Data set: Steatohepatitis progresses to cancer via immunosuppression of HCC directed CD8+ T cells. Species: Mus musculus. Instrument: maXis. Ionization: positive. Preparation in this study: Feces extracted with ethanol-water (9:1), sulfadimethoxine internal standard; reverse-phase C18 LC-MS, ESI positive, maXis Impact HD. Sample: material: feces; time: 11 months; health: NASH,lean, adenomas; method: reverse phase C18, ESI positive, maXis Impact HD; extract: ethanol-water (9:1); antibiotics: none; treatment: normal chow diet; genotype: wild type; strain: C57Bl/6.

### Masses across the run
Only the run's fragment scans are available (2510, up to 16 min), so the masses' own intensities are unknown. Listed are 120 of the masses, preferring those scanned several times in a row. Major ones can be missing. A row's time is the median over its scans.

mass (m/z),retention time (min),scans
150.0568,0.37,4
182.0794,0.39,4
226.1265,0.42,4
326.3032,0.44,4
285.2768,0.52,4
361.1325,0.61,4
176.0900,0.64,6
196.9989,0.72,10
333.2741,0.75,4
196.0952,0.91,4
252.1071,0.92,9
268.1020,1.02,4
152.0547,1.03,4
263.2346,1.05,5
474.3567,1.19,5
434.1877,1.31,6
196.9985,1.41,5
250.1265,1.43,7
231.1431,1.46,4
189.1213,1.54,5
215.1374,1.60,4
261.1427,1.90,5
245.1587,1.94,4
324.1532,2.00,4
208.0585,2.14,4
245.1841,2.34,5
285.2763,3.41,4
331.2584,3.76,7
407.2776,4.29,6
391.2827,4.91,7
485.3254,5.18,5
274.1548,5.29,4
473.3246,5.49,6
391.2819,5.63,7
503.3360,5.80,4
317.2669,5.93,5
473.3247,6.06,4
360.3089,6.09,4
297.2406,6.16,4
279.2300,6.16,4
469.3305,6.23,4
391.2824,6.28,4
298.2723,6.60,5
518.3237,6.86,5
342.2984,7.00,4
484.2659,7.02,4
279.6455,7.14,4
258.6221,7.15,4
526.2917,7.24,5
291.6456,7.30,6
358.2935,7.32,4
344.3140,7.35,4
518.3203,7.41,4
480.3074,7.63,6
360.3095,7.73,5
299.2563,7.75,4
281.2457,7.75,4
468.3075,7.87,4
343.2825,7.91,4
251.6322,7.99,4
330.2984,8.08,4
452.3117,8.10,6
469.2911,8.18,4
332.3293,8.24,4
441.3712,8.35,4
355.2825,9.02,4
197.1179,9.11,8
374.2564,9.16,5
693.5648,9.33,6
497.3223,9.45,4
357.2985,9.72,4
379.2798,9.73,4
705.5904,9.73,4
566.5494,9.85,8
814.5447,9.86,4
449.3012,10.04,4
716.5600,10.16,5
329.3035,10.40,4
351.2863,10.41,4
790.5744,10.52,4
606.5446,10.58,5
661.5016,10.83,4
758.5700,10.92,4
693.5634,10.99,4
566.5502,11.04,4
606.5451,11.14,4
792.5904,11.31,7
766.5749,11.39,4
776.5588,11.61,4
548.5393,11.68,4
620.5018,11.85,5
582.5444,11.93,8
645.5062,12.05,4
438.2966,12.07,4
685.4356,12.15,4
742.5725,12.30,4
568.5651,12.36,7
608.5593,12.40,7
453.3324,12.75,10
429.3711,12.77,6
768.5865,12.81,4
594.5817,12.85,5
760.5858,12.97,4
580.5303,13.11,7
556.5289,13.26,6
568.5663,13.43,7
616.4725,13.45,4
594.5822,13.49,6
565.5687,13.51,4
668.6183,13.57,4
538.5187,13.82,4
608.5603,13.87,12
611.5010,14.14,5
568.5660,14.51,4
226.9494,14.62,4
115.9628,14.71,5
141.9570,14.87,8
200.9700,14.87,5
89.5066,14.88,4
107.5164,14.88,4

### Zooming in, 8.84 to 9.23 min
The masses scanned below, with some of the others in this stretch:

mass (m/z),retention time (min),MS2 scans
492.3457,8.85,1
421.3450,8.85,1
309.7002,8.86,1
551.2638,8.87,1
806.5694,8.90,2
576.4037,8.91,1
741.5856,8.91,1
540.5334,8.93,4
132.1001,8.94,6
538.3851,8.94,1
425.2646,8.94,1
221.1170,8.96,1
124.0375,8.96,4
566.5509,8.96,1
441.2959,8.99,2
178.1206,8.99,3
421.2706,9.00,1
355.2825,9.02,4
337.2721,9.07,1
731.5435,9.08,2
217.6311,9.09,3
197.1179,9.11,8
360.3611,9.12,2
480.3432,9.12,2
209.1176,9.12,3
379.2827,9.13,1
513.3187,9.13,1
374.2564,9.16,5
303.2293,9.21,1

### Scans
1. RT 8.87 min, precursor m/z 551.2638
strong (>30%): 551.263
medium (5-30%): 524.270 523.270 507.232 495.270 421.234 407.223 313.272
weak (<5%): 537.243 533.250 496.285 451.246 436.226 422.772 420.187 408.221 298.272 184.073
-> Losses from the precursor: H2O to 533.250, CO to 523.270. No confident formula. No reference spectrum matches.

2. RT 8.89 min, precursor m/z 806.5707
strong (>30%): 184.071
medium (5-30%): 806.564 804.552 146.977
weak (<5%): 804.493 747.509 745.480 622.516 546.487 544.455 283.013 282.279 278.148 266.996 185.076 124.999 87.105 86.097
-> Ion C46H81NO8P+, likely [M+H]+ of C46H80NO8P; structure open. Estimated probability 0.91.
Peaks: m/z 184.071 C5H15NO4P+; m/z 283.013 C15H8O4P+; m/z 806.564 C46H81NO8P+ precursor

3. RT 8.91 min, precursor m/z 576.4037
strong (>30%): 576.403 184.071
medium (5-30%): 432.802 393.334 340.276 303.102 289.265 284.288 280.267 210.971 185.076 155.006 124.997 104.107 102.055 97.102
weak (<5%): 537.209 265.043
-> A weak lead: LPC 22:2, C30H58NO7P, [M+H]+. Estimated probability 0.58.
Peaks: m/z 102.055 C4H8NO2+; m/z 104.107 C5H14NO+; m/z 124.997 C2H6O4P+; m/z 184.071 C5H15NO4P+; m/z 265.043 C9H14O7P+; m/z 393.334 C25H45O3+; m/z 576.403 C30H59NO7P+ precursor

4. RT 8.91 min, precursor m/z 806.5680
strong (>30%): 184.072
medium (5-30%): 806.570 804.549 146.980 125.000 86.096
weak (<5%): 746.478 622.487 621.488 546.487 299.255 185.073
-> Ion C46H81NO8P+, likely [M+H]+ of C46H80NO8P; structure open. Estimated probability 0.91.
Peaks: m/z 86.096 C5H12N+; m/z 125.000 C2H6O4P+; m/z 184.072 C5H15NO4P+; m/z 806.570 C46H81NO8P+ precursor

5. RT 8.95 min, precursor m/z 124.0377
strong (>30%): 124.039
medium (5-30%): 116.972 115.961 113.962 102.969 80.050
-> Tentative composition C6H6NO2+. This scan alone may not settle the call.

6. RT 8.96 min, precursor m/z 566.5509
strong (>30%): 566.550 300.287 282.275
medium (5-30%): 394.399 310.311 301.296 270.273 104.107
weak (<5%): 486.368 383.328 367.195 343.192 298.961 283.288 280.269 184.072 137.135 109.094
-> Formula candidates: C36H72NO3+, score 0.50. Top candidate: [M+H]+ of C36H71NO3. If C36H72NO3+: peaks explained: 394.399 C26H52NO+, 300.287 C18H38NO2+, 282.275 C18H36NO+, 104.107 C5H14NO+. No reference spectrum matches.

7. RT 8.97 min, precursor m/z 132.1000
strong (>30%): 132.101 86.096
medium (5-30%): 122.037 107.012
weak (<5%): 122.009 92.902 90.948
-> Tentative composition C6H14NO2+. Estimated probability 0.75.
Peaks: m/z 86.096 C5H12N+; m/z 132.101 C6H14NO2+ precursor

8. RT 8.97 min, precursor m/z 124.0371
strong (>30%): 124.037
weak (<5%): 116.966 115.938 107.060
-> Tentative composition C4H7NNaO2+. This scan alone may not settle the call.

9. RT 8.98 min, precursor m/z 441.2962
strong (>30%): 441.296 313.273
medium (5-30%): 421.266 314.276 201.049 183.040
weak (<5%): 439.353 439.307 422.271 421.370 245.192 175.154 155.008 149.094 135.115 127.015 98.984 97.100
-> Tentative composition C21H46O7P+. Estimated probability 0.78.
Peaks: m/z 98.984 H4O4P+; m/z 155.008 C3H8O5P+; m/z 183.040 C5H12O5P+; m/z 201.049 C5H14O6P+; m/z 313.273 C19H37O3+; m/z 441.296 C21H46O7P+ precursor

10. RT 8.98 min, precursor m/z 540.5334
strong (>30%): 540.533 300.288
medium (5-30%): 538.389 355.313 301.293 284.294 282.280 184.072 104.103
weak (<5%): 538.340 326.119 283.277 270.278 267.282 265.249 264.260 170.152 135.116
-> Fragments with one fitting formula: 135.116 C10H15+. No confident formula. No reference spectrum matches.

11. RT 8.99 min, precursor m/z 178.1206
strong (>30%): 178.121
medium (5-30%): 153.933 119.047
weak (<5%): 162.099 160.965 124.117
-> The ion is C11H16NO+. This scan alone may not settle the call.

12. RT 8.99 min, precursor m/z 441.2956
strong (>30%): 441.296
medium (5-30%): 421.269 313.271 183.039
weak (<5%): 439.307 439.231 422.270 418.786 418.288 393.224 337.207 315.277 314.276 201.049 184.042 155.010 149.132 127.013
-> Tentative composition C21H46O7P+. Estimated probability 0.78.
Peaks: m/z 127.013 C2H8O4P+; m/z 149.132 C11H17+; m/z 183.039 C5H12O5P+; m/z 201.049 C5H14O6P+; m/z 313.271 C19H37O3+; m/z 441.296 C21H46O7P+ precursor

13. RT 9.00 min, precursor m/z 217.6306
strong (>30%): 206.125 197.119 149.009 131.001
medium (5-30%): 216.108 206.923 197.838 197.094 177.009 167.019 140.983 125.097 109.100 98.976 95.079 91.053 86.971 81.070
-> No confident formula. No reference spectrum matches.

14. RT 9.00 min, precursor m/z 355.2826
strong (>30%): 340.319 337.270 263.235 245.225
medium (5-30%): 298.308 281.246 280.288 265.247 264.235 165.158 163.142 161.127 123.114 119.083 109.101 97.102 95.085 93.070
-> Likely the lipid MG 18:2 (C21H38O4, [M+H]+). Estimated probability 0.75.
Peaks: m/z 93.070 C7H9+; m/z 95.085 C7H11+; m/z 109.101 C8H13+; m/z 119.083 C9H11+; m/z 123.114 C9H15+; m/z 245.225 C18H29+; m/z 263.235 C18H31O+; m/z 281.246 C18H33O2+; m/z 337.270 C21H37O3+

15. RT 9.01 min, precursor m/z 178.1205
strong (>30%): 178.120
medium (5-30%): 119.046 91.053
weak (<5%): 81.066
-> The ion is C11H16NO+. This scan alone may not settle the call.

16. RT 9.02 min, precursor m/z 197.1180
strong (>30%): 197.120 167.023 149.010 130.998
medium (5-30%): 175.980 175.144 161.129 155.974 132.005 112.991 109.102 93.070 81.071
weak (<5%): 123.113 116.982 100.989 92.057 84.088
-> Fragments with one fitting formula: 93.070 C7H9+, 81.071 C6H9+. No confident formula. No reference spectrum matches.

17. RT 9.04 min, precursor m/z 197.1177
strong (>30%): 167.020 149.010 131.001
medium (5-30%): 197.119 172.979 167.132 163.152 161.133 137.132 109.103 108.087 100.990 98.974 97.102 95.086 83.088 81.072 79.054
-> Fragments with one fitting formula: 137.132 C10H17+, 97.102 C7H13+, 95.086 C7H11+, 79.054 C6H7+. No confident formula. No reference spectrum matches.

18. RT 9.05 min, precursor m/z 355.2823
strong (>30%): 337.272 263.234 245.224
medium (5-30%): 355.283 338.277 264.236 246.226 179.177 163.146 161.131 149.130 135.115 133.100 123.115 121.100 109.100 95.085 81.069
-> Lipid MG 18:2 (C21H38O4, [M+H]+), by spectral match. Double-bond position and branching are not determined.
Peaks: m/z 81.069 C6H9+; m/z 95.085 C7H11+; m/z 109.100 C8H13+; m/z 121.100 C9H13+; m/z 123.115 C9H15+; m/z 133.100 C10H13+; m/z 135.115 C10H15+; m/z 161.131 C12H17+; m/z 163.146 C12H19+; m/z 179.177 C13H23+; m/z 245.224 C18H29+; m/z 263.234 C18H31O+; m/z 337.272 C21H37O3+; m/z 355.283 C21H39O4+ precursor

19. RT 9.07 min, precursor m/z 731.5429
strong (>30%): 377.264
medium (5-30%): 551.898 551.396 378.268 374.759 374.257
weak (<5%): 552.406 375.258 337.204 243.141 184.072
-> Elutes with scan 14, and together they fit one molecule, C21H38O4, as [M+H]+ there and [2M+Na]+ here. That would make the ion C42H76NaO8+.

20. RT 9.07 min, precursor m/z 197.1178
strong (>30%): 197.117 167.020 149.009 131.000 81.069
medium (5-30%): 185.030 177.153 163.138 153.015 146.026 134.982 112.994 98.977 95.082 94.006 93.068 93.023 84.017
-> Fragments with one fitting formula: 81.069 C6H9+. No confident formula. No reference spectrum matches.

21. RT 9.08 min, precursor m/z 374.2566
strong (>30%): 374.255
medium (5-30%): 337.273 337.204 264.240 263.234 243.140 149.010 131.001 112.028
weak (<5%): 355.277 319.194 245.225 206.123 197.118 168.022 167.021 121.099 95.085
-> No confident formula. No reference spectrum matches.

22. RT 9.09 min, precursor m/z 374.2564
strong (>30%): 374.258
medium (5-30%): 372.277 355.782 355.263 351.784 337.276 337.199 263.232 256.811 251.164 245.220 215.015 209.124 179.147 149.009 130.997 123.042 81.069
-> Fragments with one fitting formula: 81.069 C6H9+. No confident formula. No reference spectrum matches.

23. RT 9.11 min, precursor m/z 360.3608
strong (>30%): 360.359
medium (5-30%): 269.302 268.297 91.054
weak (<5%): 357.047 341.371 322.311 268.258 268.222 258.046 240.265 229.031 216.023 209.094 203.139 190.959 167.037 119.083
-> [M]+ of C25H46N; a weak lead is Cetalkonium, CCCCCCCCCCCCCCCC[N+](C)(C)Cc1ccccc1 or something close to it. Estimated probability 0.58. Class: Benzene and substituted derivatives.
Peaks: m/z 91.054 C7H7+; m/z 119.083 C9H11+; m/z 240.265 C16H34N+; m/z 268.297 C18H38N+; m/z 360.359 C25H46N+ precursor

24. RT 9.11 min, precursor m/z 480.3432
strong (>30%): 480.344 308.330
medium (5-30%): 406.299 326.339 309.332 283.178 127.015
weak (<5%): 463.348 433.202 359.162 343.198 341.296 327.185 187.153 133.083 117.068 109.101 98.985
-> Tentative composition C24H51NO6P+. Estimated probability 0.89.
Peaks: m/z 109.101 C8H13+; m/z 117.068 C9H9+; m/z 308.330 C21H42N+; m/z 326.339 C21H44NO+; m/z 480.344 C24H51NO6P+ precursor

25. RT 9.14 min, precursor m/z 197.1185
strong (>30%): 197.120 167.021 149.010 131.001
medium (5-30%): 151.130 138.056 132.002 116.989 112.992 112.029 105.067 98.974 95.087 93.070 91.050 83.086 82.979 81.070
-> Fragments with one fitting formula: 93.070 C7H9+, 83.086 C6H11+, 81.070 C6H9+. No confident formula. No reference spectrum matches.

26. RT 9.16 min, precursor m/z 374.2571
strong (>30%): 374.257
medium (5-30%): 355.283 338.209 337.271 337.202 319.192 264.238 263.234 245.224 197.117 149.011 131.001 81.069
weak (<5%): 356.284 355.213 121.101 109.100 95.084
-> Fragments with one fitting formula: 121.101 C9H13+, 81.069 C6H9+. No confident formula. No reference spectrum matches.

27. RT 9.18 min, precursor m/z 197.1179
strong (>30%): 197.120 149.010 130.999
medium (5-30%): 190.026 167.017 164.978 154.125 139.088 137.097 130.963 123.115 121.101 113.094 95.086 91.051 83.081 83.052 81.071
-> Fragments with one fitting formula: 121.101 C9H13+, 95.086 C7H11+. No confident formula. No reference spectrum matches.

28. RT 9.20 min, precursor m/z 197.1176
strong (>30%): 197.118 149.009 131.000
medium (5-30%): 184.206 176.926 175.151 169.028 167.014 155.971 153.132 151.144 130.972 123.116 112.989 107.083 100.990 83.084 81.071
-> Losses from the precursor: C2H2O3 to 123.116. Fragments with one fitting formula: 123.116 C9H15+, 83.084 C6H11+. No confident formula. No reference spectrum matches.

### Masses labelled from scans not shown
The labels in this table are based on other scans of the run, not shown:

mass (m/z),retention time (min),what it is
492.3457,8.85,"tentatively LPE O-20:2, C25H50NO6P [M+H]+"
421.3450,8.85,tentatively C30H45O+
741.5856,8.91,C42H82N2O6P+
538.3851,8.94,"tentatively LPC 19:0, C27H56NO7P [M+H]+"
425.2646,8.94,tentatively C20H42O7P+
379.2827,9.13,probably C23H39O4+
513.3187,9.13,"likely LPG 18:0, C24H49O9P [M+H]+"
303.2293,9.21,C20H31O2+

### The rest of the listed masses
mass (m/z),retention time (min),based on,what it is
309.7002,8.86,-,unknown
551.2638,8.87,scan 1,unknown
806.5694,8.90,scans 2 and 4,probably C46H80NO8P [M+H]+
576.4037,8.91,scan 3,"tentatively LPC 22:2, C30H58NO7P [M+H]+"
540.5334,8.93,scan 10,unknown
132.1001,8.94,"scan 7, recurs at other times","tentatively C6H14NO2+ (perhaps background, or a peak's tail)"
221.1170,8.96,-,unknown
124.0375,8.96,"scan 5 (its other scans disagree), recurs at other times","tentatively C6H6NO2+ (perhaps background, or a peak's tail)"
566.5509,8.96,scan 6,unknown
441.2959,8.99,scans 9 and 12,tentatively C21H46O7P+
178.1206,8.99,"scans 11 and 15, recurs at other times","probably C11H16NO+ (perhaps background, or a peak's tail)"
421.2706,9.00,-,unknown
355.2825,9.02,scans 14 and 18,"likely MG 18:2, C21H38O4 [M+H]+"
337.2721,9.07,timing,probably [M+H-H2O]+ of the molecule that gives 355.2825 (likely MG 18:2)
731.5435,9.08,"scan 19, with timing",probably [2M+Na]+ of the molecule that gives 355.2825 (likely MG 18:2)
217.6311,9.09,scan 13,unknown
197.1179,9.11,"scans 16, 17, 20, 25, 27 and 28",unknown
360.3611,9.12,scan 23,"tentatively Cetalkonium or an isomer, C25H46N [M]+, usually a lab contaminant"
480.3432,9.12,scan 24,tentatively C24H51NO6P+
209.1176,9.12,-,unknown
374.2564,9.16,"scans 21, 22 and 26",unknown

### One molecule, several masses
- At 9.02 min, 3 masses probably come from one molecule, likely MG 18:2 (C21H38O4): 355.2825 [M+H]+, 337.2721 [M+H-H2O]+ and 731.5435 [2M+Na]+.